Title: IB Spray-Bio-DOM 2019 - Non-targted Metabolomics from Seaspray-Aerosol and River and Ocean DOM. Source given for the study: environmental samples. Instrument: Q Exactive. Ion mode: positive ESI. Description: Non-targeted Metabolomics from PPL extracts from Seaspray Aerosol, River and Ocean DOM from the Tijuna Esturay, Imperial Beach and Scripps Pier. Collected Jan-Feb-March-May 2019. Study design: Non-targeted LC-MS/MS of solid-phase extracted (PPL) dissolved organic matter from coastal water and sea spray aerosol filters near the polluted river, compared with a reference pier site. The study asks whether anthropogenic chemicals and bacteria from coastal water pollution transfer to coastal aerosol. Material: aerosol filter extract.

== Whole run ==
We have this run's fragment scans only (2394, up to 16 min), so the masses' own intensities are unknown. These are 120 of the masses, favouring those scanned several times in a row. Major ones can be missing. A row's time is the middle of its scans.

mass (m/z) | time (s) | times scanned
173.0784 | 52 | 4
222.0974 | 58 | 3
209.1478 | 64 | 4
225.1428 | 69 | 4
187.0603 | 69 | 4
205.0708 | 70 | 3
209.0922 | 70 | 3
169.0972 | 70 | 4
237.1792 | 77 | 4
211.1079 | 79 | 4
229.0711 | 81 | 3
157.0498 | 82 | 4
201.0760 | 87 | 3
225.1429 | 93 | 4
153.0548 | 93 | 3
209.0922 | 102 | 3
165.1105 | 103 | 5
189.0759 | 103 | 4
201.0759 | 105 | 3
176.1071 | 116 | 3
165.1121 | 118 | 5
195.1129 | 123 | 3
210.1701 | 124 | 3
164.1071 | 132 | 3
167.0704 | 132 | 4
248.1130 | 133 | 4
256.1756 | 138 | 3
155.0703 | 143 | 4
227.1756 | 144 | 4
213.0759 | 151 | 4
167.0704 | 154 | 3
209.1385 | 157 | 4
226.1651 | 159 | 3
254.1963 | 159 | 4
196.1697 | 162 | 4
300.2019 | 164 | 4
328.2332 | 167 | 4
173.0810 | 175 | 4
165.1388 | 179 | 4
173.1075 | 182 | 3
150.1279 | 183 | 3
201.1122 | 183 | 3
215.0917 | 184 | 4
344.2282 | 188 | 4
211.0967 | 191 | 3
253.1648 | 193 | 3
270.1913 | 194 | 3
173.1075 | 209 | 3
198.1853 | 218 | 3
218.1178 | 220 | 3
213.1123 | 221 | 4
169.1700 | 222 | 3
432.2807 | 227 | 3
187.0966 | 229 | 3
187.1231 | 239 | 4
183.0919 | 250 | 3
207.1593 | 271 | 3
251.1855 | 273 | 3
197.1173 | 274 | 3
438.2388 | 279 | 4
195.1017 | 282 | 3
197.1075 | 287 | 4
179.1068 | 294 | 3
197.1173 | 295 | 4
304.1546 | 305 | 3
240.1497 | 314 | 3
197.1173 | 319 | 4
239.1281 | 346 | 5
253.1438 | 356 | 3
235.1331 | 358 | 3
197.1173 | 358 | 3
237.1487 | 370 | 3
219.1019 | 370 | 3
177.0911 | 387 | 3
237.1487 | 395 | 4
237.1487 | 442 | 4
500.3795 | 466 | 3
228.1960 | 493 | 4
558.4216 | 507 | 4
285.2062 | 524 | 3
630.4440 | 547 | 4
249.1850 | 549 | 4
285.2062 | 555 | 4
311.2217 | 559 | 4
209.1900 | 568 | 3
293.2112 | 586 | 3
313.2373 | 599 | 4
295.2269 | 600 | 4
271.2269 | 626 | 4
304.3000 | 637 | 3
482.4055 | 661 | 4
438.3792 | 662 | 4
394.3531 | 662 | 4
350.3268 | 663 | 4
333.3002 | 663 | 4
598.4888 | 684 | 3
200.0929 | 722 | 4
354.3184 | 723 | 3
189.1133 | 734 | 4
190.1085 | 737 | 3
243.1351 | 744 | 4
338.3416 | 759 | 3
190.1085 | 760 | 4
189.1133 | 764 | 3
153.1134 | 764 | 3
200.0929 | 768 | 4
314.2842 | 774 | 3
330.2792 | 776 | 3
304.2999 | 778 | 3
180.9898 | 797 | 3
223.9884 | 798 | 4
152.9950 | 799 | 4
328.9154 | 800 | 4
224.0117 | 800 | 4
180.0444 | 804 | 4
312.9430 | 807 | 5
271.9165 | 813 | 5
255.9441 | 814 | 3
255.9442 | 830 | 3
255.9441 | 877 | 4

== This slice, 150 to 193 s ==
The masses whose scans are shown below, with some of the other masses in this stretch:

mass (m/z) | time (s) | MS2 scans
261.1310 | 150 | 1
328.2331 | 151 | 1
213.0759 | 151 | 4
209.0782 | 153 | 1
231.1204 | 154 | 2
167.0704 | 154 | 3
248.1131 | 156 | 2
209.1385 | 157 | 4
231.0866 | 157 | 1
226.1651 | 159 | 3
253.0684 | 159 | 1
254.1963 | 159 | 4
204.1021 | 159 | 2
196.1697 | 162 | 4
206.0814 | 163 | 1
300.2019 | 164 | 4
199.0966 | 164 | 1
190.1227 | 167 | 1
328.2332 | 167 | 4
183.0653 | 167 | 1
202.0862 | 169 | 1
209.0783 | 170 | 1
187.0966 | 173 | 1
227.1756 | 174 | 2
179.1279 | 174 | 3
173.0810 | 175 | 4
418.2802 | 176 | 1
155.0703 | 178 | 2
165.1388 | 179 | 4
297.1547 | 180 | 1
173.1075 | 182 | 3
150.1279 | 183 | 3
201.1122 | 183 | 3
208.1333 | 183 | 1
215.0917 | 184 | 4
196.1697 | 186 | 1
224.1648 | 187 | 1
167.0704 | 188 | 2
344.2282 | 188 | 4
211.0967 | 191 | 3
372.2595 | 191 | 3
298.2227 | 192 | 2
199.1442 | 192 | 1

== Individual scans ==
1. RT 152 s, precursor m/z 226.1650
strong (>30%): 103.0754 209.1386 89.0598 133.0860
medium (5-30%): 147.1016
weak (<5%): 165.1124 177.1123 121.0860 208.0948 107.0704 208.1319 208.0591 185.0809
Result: Likely COCCOCCOCCOCCO (C9H20O5, [M+NH4]+). Class: Organooxygen compounds.
Fragment ions: m/z 209.1386 C9H21O5+; m/z 165.1124 C7H17O4+; m/z 147.1016 C7H15O3+; m/z 103.0754 C5H11O2+; m/z 89.0598 C4H9O2+
Possible structures for C9H20O5 [M+NH4]+ (probability): COCCOCCOCCOCCO (81%); something else (19%)

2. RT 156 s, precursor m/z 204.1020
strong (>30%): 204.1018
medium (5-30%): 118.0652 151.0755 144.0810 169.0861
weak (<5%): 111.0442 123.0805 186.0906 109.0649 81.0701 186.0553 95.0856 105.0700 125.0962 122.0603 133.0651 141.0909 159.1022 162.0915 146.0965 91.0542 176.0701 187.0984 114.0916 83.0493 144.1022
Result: Ion formula C12H14NO2+; adduct and structure open.
Fragment ions: m/z 204.1018 C12H14NO2+ (precursor); m/z 186.0906 C12H12NO+; m/z 162.0915 C10H12NO+; m/z 151.0755 C9H11O2+; m/z 146.0965 C10H12N+; m/z 144.0810 C10H10N+; m/z 133.0651 C9H9O+; m/z 122.0603 C7H8NO+; m/z 118.0652 C8H8N+; m/z 111.0442 C6H7O2+; m/z 109.0649 C7H9O+; m/z 105.0700 C8H9+; m/z 95.0856 C7H11+; m/z 81.0701 C6H9+

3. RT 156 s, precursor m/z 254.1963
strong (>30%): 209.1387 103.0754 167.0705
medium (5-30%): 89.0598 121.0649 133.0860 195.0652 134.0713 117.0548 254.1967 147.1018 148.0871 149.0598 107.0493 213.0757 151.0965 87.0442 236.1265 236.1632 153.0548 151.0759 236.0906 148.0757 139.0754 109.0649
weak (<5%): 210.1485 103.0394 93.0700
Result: Likely formula C11H24O5 ([M+NH4]+, ion C11H28NO5+). A better scan would help confirm this.
Fragment ions: m/z 254.1967 C11H28NO5+ (precursor); m/z 209.1387 C9H21O5+; m/z 151.0965 C6H15O4+; m/z 139.0754 C8H11O2+; m/z 121.0649 C8H9O+; m/z 117.0548 C5H9O3+; m/z 109.0649 C7H9O+; m/z 107.0493 C7H7O+; m/z 103.0754 C5H11O2+; m/z 89.0598 C4H9O2+; m/z 87.0442 C4H7O2+

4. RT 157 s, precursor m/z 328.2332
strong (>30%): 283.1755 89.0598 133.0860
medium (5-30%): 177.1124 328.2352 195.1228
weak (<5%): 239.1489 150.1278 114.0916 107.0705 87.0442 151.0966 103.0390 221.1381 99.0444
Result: Tentatively CCOCCOCCOCCOCCOCCOCCO (C14H30O7, [M+NH4]+). Class: Organooxygen compounds.
Fragment ions: m/z 328.2352 C14H34NO7+ (precursor); m/z 283.1755 C12H27O7+; m/z 239.1489 C10H23O6+; m/z 195.1228 C8H19O5+; m/z 177.1124 C8H17O4+; m/z 89.0598 C4H9O2+
Possible structures for C14H30O7 [M+NH4]+ (probability): CCOCCOCCOCCOCCOCCOCCO (63%); something else (37%)

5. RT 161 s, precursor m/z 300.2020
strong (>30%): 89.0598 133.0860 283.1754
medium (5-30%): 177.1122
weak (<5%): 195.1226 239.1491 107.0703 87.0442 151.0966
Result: Likely Hexaethylene glycol, OCCOCCOCCOCCOCCOCCO (C12H26O7, [M+NH4]+). Class: Organooxygen compounds.
Fragment ions: m/z 283.1754 C12H27O7+; m/z 89.0598 C4H9O2+
Possible structures for C12H26O7 [M+NH4]+ (probability): Hexaethylene glycol, OCCOCCOCCOCCOCCOCCO (77%); something else (23%)

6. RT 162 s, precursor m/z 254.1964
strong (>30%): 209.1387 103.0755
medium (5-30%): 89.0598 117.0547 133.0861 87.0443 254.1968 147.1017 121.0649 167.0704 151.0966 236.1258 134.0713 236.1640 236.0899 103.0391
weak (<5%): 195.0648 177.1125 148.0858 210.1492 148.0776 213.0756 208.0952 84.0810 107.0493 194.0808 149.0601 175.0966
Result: Likely formula C11H24O5 ([M+NH4]+, ion C11H28NO5+). Class: Organooxygen compounds.
Fragment ions: m/z 254.1968 C11H28NO5+ (precursor); m/z 209.1387 C9H21O5+; m/z 177.1125 C8H17O4+; m/z 151.0966 C6H15O4+; m/z 121.0649 C8H9O+; m/z 117.0547 C5H9O3+; m/z 103.0755 C5H11O2+; m/z 103.0391 C4H7O3+; m/z 89.0598 C4H9O2+; m/z 87.0443 C4H7O2+
Possible structures for C11H24O5 [M+NH4]+ (probability): 1-[2-[2-(2-ethoxyethoxy)ethoxy]ethoxy]-2-methoxyethane, CCOCCOCCOCCOCCOC (21%); something else (79%)

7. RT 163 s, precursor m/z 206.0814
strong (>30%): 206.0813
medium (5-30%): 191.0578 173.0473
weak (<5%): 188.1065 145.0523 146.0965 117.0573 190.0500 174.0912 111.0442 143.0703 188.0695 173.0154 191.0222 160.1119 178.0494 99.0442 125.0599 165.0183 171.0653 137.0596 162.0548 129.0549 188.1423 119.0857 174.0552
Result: Likely formula C11H11NO3 ([M+H]+, ion C11H12NO3+).
Fragment ions: m/z 206.0813 C11H12NO3+ (precursor); m/z 191.0578 C10H9NO3+•; m/z 190.0500 C10H8NO3+; m/z 173.0473 C10H7NO2+•; m/z 145.0523 C9H7NO+•; m/z 111.0442 C6H7O2+

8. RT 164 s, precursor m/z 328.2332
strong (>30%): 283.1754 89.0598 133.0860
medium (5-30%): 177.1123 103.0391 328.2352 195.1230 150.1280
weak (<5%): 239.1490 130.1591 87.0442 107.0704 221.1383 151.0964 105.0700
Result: Tentatively CCOCCOCCOCCOCCOCCOCCO (C14H30O7, [M+NH4]+). Class: Organooxygen compounds.
Fragment ions: m/z 328.2352 C14H34NO7+ (precursor); m/z 283.1754 C12H27O7+; m/z 239.1490 C10H23O6+; m/z 195.1230 C8H19O5+; m/z 177.1123 C8H17O4+; m/z 150.1280 C10H16N+; m/z 103.0391 C4H7O3+; m/z 89.0598 C4H9O2+
Possible structures for C14H30O7 [M+NH4]+ (probability): CCOCCOCCOCCOCCOCCOCCO (63%); something else (37%)

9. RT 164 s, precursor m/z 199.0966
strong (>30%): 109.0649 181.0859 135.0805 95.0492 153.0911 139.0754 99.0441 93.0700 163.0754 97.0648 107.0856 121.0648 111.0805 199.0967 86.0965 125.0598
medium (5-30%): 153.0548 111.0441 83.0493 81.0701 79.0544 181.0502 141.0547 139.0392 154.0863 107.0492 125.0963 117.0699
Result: Precursor loses H2O to 181.0859, CH2O2 to 153.0911, C2H4O2 to 139.0754, CH2O2 + H2O to 135.0805. By mass alone: 154.0863 C8H12NO2+, 153.0911 C9H13O2+, 153.0548 C8H9O3+, 141.0547 C7H9O3+, 139.0754 C8H11O2+, 139.0392 C7H7O3+, 135.0805 C9H11O+, 125.0963 C8H13O+, 125.0598 C7H9O2+, 121.0648 C8H9O+, 111.0805 C7H11O+, 111.0441 C6H7O2+, 109.0649 C7H9O+, 107.0856 C8H11+, 107.0492 C7H7O+, 99.0441 C5H7O2+, 97.0648 C6H9O+, 95.0492 C6H7O+, 93.0700 C7H9+, 83.0493 C5H7O+, 81.0701 C6H9+, 79.0544 C6H7+.

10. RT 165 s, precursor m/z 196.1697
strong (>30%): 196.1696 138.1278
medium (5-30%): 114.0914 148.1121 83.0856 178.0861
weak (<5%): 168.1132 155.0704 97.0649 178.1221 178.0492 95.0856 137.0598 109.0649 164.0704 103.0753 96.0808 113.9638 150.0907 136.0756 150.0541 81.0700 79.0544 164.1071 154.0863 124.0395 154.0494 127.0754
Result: Ion formula C12H22NO+; adduct and structure open.
Fragment ions: m/z 196.1696 C12H22NO+ (precursor); m/z 148.1121 C10H14N+; m/z 138.1278 C9H16N+; m/z 114.0914 C6H12NO+; m/z 109.0649 C7H9O+; m/z 97.0649 C6H9O+; m/z 95.0856 C7H11+; m/z 83.0856 C6H11+

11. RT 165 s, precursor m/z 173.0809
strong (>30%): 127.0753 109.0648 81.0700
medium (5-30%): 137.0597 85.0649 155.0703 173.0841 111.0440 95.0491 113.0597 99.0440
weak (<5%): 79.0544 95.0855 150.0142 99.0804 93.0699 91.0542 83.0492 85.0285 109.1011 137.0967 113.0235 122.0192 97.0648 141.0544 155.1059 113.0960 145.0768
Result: Ion formula C8H13O4+; adduct and structure open.
Fragment ions: m/z 155.0703 C8H11O3+; m/z 137.0597 C8H9O2+; m/z 127.0753 C7H11O2+; m/z 113.0597 C6H9O2+; m/z 111.0440 C6H7O2+; m/z 109.0648 C7H9O+; m/z 99.0440 C5H7O2+; m/z 95.0491 C6H7O+; m/z 85.0649 C5H9O+; m/z 81.0700 C6H9+; m/z 79.0544 C6H7+

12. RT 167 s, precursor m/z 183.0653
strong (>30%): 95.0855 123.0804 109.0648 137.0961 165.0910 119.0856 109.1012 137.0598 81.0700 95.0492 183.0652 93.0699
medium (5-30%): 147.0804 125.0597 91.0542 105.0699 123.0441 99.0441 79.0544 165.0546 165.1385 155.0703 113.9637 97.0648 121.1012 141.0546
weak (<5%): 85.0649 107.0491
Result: Likely formula C9H10O4 ([M+H]+, ion C9H11O4+).
Fragment ions: m/z 183.0652 C9H11O4+ (precursor); m/z 165.0546 C9H9O3+; m/z 155.0703 C8H11O3+; m/z 141.0546 C7H9O3+; m/z 137.0598 C8H9O2+; m/z 125.0597 C7H9O2+; m/z 123.0441 C7H7O2+; m/z 109.0648 C7H9O+; m/z 107.0491 C7H7O+; m/z 105.0699 C8H9+; m/z 99.0441 C5H7O2+; m/z 97.0648 C6H9O+; m/z 95.0855 C7H11+; m/z 95.0492 C6H7O+; m/z 93.0699 C7H9+; m/z 91.0542 C7H7+; m/z 85.0649 C5H9O+; m/z 81.0700 C6H9+; m/z 79.0544 C6H7+

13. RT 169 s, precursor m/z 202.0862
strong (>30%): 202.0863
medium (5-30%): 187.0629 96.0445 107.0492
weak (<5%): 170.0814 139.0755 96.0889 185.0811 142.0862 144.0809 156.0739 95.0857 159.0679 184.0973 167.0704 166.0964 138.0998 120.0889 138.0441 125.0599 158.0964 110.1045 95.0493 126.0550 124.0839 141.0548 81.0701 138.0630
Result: Ion formula C12H12NO2+; adduct and structure open.
Fragment ions: m/z 202.0863 C12H12NO2+ (precursor); m/z 187.0629 C11H9NO2+•; m/z 158.0964 C11H12N+; m/z 144.0809 C10H10N+; m/z 126.0550 C6H8NO2+; m/z 125.0599 C7H9O2+; m/z 107.0492 C7H7O+; m/z 96.0445 C5H6NO+; m/z 95.0493 C6H7O+; m/z 81.0701 C6H9+

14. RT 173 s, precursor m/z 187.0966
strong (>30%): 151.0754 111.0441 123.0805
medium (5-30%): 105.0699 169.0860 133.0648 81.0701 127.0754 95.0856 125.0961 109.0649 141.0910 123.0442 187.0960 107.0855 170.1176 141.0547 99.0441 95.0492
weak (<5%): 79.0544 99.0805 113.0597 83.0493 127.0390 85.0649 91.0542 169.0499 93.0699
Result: Ion formula C9H15O4+; adduct and structure open.
Fragment ions: m/z 187.0960 C9H15O4+ (precursor); m/z 169.0860 C9H13O3+; m/z 151.0754 C9H11O2+; m/z 141.0910 C8H13O2+; m/z 141.0547 C7H9O3+; m/z 133.0648 C9H9O+; m/z 127.0754 C7H11O2+; m/z 125.0961 C8H13O+; m/z 123.0442 C7H7O2+; m/z 111.0441 C6H7O2+; m/z 109.0649 C7H9O+; m/z 107.0855 C8H11+; m/z 105.0699 C8H9+; m/z 99.0441 C5H7O2+; m/z 95.0856 C7H11+; m/z 95.0492 C6H7O+; m/z 81.0701 C6H9+

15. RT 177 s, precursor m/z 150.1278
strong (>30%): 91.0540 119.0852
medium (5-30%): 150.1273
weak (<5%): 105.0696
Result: Ion formula C10H16N+; adduct and structure open. Class: Benzene and substituted derivatives.
Fragment ions: m/z 150.1273 C10H16N+ (precursor); m/z 119.0852 C9H11+; m/z 91.0540 C7H7+

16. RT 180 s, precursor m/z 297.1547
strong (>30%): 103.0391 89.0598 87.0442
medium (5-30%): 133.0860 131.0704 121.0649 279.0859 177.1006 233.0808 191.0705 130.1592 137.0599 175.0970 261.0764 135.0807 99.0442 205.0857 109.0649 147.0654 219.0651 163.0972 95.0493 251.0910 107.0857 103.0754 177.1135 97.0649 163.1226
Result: Reads as magnesium adduct ion (MgC17H23NO2+).

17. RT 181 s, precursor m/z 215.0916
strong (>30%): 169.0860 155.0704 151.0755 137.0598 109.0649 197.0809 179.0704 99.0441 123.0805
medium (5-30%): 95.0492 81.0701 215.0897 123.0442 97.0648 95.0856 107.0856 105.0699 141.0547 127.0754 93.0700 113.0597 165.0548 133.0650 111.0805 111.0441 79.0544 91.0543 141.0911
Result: Likely formula C10H14O5 ([M+H]+, ion C10H15O5+).
Fragment ions: m/z 215.0897 C10H15O5+ (precursor); m/z 197.0809 C10H13O4+; m/z 179.0704 C10H11O3+; m/z 169.0860 C9H13O3+; m/z 165.0548 C9H9O3+; m/z 155.0704 C8H11O3+; m/z 151.0755 C9H11O2+; m/z 141.0911 C8H13O2+; m/z 141.0547 C7H9O3+; m/z 137.0598 C8H9O2+; m/z 133.0650 C9H9O+; m/z 127.0754 C7H11O2+; m/z 123.0442 C7H7O2+; m/z 113.0597 C6H9O2+; m/z 111.0805 C7H11O+; m/z 111.0441 C6H7O2+; m/z 109.0649 C7H9O+; m/z 107.0856 C8H11+; m/z 105.0699 C8H9+; m/z 99.0441 C5H7O2+; m/z 97.0648 C6H9O+; m/z 95.0856 C7H11+; m/z 95.0492 C6H7O+; m/z 93.0700 C7H9+; m/z 91.0543 C7H7+; m/z 81.0701 C6H9+; m/z 79.0544 C6H7+

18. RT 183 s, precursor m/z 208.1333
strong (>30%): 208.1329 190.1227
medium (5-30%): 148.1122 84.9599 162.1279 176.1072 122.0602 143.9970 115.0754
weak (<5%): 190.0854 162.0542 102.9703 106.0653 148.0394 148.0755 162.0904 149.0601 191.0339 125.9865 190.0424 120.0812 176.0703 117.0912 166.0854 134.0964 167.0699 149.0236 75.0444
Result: Ion formula C12H18NO2+; adduct and structure open.
Fragment ions: m/z 208.1329 C12H18NO2+ (precursor); m/z 190.1227 C12H16NO+; m/z 176.1072 C11H14NO+; m/z 162.1279 C11H16N+; m/z 162.0904 C10H12NO+; m/z 149.0601 C9H9O2+; m/z 148.1122 C10H14N+; m/z 148.0755 C9H10NO+; m/z 122.0602 C7H8NO+; m/z 120.0812 C8H10N+; m/z 115.0754 C6H11O2+; m/z 106.0653 C7H8N+

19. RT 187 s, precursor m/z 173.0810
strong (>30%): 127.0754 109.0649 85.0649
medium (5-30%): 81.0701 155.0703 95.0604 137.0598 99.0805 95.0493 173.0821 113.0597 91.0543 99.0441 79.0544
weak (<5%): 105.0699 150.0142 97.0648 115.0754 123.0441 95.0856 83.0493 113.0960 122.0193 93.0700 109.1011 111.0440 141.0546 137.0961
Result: Likely formula C8H12O4 ([M+H]+, ion C8H13O4+).
Fragment ions: m/z 173.0821 C8H13O4+ (precursor); m/z 155.0703 C8H11O3+; m/z 137.0598 C8H9O2+; m/z 127.0754 C7H11O2+; m/z 113.0597 C6H9O2+; m/z 109.0649 C7H9O+; m/z 99.0805 C6H11O+; m/z 99.0441 C5H7O2+; m/z 95.0493 C6H7O+; m/z 91.0543 C7H7+; m/z 85.0649 C5H9O+; m/z 81.0701 C6H9+; m/z 79.0544 C6H7+

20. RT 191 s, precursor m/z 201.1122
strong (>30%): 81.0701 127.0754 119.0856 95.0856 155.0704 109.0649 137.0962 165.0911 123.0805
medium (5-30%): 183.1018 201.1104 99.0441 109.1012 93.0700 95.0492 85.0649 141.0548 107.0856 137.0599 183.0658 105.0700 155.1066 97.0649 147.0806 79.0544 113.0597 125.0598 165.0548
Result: Ion formula C10H17O4+; adduct and structure open.
Fragment ions: m/z 201.1104 C10H17O4+ (precursor); m/z 183.1018 C10H15O3+; m/z 165.0911 C10H13O2+; m/z 155.1066 C9H15O2+; m/z 155.0704 C8H11O3+; m/z 147.0806 C10H11O+; m/z 141.0548 C7H9O3+; m/z 137.0962 C9H13O+; m/z 137.0599 C8H9O2+; m/z 127.0754 C7H11O2+; m/z 125.0598 C7H9O2+; m/z 119.0856 C9H11+; m/z 113.0597 C6H9O2+; m/z 109.1012 C8H13+; m/z 109.0649 C7H9O+; m/z 107.0856 C8H11+; m/z 105.0700 C8H9+; m/z 99.0441 C5H7O2+; m/z 97.0649 C6H9O+; m/z 95.0856 C7H11+; m/z 95.0492 C6H7O+; m/z 93.0700 C7H9+; m/z 85.0649 C5H9O+; m/z 81.0701 C6H9+; m/z 79.0544 C6H7+

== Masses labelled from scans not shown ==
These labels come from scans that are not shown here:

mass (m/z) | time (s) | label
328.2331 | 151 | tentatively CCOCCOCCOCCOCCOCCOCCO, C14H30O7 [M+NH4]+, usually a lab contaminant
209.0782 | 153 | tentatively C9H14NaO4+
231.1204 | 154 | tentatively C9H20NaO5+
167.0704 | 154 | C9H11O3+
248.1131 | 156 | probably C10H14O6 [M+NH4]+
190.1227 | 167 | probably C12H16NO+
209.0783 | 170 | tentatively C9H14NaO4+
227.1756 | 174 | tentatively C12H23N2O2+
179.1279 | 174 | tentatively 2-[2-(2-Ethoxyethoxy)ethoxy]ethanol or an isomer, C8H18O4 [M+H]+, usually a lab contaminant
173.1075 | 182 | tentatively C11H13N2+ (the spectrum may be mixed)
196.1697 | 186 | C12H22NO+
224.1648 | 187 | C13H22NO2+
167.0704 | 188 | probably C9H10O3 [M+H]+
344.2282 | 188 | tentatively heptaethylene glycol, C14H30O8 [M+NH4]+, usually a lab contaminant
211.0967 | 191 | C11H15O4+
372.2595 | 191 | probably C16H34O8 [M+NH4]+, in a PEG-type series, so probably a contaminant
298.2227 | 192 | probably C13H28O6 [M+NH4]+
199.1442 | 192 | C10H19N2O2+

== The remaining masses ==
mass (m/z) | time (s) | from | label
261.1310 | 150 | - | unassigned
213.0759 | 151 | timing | probably [M+H-H2O]+ of the molecule that gives 248.1131 (C10H14O6)
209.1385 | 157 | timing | probably [M+H]+ of the molecule that gives 226.1651 (likely COCCOCCOCCOCCO), usually a lab contaminant
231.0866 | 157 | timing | probably [M+H]+ of the molecule that gives 248.1131 (C10H14O6)
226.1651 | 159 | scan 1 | likely COCCOCCOCCOCCO, C9H20O5 [M+NH4]+, usually a lab contaminant
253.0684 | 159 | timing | probably [M+Na]+ of the molecule that gives 248.1131 (C10H14O6)
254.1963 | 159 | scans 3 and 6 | probably C11H24O5 [M+NH4]+
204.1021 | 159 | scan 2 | C12H14NO2+
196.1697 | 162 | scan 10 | C12H22NO+
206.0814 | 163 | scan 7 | probably C11H11NO3 [M+H]+
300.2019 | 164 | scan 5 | likely Hexaethylene glycol, C12H26O7 [M+NH4]+, usually a lab contaminant
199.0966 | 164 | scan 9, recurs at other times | unassigned (perhaps background, or a peak's tail)
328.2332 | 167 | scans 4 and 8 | tentatively CCOCCOCCOCCOCCOCCOCCO, C14H30O7 [M+NH4]+, usually a lab contaminant
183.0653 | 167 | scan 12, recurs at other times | probably C9H10O4 [M+H]+ (perhaps background, or a peak's tail)
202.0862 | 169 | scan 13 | C12H12NO2+
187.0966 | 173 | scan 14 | C9H15O4+
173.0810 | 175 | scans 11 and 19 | probably C8H12O4 [M+H]+
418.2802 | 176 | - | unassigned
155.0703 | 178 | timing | probably [M+H-H2O]+ of the molecule that gives 173.0810 (C8H12O4)
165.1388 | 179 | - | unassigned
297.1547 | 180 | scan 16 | probably a magnesium adduct ion
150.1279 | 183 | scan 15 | C10H16N+
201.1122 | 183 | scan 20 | C10H17O4+
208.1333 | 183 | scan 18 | C12H18NO2+
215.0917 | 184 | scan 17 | probably C10H14O5 [M+H]+

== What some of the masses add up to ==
- At 156 s, 4 masses probably come from one molecule, C10H14O6: 248.1131 [M+NH4]+, 231.0866 [M+H]+, 253.0684 [M+Na]+ and 213.0759 [M+H-H2O]+.
- At 159 s, 2 masses probably come from one molecule, likely COCCOCCOCCOCCO (C9H20O5), usually a lab contaminant: 226.1651 [M+NH4]+ and 209.1385 [M+H]+.
- At 175 s, 2 masses probably come from one molecule, C8H12O4: 173.0810 [M+H]+ and 155.0703 [M+H-H2O]+.